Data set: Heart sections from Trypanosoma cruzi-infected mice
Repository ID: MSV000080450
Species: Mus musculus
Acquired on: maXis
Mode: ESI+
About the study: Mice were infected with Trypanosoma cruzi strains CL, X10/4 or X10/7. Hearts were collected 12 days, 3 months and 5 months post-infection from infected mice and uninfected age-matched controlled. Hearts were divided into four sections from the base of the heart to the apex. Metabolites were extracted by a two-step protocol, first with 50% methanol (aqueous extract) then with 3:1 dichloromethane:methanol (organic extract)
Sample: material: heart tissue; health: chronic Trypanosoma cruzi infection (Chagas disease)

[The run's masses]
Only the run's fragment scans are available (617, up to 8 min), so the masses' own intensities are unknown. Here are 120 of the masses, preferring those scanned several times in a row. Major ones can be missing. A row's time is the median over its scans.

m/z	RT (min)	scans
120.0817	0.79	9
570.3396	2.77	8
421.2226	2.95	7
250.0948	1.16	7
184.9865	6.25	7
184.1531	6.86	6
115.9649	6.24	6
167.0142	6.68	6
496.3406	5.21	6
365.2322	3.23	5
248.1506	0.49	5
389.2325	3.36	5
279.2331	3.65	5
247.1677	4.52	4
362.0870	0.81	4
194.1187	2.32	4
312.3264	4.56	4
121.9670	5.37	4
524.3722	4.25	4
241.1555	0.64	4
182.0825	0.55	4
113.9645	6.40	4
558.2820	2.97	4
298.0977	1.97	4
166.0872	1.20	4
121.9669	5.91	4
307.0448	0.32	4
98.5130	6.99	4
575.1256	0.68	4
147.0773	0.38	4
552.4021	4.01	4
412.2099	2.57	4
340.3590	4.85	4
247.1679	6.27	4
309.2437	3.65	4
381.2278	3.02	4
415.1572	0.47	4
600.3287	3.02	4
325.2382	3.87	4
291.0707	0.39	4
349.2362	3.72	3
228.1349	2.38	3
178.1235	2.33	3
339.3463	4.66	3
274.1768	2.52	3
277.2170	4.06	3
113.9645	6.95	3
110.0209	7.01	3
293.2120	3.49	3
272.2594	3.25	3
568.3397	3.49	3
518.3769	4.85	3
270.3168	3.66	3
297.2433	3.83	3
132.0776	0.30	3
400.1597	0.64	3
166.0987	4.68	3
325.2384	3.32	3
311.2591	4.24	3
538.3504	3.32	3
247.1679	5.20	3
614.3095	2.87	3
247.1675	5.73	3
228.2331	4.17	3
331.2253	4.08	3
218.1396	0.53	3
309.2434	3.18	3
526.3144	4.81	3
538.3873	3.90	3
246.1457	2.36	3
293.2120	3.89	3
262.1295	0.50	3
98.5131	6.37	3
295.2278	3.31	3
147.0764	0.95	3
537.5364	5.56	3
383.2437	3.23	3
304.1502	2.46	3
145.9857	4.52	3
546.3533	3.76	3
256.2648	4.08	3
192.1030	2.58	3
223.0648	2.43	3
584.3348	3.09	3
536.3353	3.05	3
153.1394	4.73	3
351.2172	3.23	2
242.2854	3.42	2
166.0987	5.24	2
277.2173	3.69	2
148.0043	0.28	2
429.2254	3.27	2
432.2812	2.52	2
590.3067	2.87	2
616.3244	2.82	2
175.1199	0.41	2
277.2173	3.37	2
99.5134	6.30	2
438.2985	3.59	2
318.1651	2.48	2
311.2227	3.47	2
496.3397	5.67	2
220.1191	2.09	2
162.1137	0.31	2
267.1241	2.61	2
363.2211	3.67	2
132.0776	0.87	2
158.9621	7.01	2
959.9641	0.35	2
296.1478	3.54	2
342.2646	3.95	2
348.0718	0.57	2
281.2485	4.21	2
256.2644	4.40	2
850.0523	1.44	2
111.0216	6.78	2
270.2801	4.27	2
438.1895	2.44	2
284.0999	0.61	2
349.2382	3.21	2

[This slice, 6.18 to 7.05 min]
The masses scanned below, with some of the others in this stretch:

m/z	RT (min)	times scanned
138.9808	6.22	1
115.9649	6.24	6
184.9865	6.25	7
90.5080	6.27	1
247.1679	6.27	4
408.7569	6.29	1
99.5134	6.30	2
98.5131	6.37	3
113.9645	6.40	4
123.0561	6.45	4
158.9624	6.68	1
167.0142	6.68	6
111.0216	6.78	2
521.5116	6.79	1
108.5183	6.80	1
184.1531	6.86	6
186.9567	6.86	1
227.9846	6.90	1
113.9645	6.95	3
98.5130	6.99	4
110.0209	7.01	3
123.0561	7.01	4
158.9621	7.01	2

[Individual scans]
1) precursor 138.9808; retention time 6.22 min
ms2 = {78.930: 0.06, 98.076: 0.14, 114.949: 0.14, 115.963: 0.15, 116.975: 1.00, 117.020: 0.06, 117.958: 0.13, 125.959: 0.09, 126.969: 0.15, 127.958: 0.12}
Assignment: Likely inorganic or metal-containing ion. A better scan would help confirm this.

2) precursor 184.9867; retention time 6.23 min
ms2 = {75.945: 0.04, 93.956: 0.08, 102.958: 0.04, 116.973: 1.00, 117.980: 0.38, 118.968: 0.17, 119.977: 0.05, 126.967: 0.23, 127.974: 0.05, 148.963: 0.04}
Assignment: Likely inorganic or metal-containing ion.

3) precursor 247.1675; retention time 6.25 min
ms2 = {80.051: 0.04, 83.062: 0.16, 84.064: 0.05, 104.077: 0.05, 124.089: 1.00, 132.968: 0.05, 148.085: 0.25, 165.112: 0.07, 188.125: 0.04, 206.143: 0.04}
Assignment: Tentative composition C12H19N6+. A better scan would help confirm this.
Annotated peaks: 124.089 C6H10N3+; 83.062 C4H7N2+; 80.051 C5H6N+

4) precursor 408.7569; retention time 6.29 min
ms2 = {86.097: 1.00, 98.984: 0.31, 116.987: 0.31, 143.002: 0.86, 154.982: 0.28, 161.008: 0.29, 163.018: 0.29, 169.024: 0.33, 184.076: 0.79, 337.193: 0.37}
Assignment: Small ions: 169.024 C6H5N2O4+, 86.097 C5H12N+. Formula: undetermined. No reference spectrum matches.

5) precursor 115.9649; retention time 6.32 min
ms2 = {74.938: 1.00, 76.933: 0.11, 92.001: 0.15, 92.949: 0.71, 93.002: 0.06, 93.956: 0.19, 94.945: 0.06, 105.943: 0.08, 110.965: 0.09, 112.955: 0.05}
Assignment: Likely inorganic or metal-containing ion. A better scan would help confirm this.

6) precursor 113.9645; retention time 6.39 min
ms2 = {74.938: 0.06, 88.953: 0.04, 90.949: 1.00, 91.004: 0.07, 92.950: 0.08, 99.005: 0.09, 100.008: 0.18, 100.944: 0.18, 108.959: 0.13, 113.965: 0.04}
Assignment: Likely iron adduct ion: FeC2H4NO+.

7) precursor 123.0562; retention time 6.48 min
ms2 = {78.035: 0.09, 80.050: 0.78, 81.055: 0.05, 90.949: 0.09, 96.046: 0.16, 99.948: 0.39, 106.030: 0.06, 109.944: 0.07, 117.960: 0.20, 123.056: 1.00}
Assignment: Likely Nicotinamide, NC(=O)c1cccnc1 (C6H6N2O, [M+H]+). A better scan would help confirm this.
Annotated peaks: 123.056 precursor; 106.030 C6H4NO+; 96.046 C5H6NO+; 80.050 C5H6N+; 78.035 C5H4N+
Candidates for C6H6N2O [M+H]+, with the chance of each: Nicotinamide, NC(=O)c1cccnc1, p=87%; none of these, p=13%

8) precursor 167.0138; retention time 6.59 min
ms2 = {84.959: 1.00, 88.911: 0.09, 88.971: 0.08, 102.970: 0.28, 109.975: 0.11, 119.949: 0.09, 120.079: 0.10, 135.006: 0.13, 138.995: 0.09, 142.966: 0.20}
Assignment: Likely calcium adduct ion: CaC5H7N2O2+. A better scan would help confirm this.

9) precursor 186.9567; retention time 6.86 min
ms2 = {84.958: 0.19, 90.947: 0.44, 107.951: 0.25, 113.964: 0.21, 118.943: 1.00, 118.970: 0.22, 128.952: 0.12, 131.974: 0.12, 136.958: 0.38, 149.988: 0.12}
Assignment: Likely inorganic or metal-containing ion. A better scan would help confirm this.

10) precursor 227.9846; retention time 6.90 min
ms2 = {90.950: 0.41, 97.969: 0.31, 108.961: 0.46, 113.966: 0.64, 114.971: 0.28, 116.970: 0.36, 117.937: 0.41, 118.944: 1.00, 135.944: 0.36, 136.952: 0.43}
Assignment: Likely inorganic or metal-containing ion. A better scan would help confirm this.

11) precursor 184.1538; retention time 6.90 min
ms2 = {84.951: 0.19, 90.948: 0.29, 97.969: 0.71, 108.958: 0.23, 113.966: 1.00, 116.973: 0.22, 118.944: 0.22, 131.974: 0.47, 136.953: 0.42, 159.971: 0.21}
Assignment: Likely inorganic or metal-containing ion. A better scan would help confirm this.

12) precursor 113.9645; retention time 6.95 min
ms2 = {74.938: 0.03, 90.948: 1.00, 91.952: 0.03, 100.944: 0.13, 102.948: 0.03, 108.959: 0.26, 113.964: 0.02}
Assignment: Likely iron adduct ion: FeC2H4NO+.

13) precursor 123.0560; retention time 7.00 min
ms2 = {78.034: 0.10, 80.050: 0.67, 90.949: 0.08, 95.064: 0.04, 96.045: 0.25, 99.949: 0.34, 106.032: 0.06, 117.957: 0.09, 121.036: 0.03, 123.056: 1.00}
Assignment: Likely Nicotinamide, NC(=O)c1cccnc1 (C6H6N2O, [M+H]+). A better scan would help confirm this.
Annotated peaks: 123.056 precursor; 96.045 C5H6NO+; 80.050 C5H6N+; 78.034 C5H4N+
Candidates for C6H6N2O [M+H]+, with the chance of each: Nicotinamide, NC(=O)c1cccnc1, p=84%; none of these, p=16%

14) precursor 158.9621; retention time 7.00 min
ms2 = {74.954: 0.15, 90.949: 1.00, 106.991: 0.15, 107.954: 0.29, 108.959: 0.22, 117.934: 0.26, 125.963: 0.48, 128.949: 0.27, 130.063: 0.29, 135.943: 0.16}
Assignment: Likely salt cluster ion. A better scan would help confirm this.

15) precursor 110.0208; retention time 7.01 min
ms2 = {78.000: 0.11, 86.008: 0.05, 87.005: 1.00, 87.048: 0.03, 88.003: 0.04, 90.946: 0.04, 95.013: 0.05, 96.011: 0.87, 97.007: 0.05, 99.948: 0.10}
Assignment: Likely inorganic or metal-containing ion. A better scan would help confirm this.

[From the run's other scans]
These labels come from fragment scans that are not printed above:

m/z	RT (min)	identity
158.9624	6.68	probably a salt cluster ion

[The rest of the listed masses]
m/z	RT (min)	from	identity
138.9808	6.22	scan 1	probably an inorganic or metal-containing ion
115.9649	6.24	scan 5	probably an inorganic or metal-containing ion
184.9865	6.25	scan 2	probably an inorganic or metal-containing ion
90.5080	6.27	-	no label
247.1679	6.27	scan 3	tentatively C12H19N6+
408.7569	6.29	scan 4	no label
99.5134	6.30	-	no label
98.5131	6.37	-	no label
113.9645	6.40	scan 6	probably an iron adduct ion
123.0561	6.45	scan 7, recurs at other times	likely Nicotinamide, C6H6N2O [M+H]+ (perhaps background, or a peak's tail)
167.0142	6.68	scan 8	probably a calcium adduct ion
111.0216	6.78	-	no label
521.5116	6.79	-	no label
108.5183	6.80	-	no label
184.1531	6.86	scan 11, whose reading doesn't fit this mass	no label
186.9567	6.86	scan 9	probably an inorganic or metal-containing ion
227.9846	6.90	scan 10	probably an inorganic or metal-containing ion
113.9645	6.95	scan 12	probably an iron adduct ion
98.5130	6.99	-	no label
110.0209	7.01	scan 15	probably an inorganic or metal-containing ion
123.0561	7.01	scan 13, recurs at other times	likely Nicotinamide, C6H6N2O [M+H]+ (perhaps background, or a peak's tail)
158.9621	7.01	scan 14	probably a salt cluster ion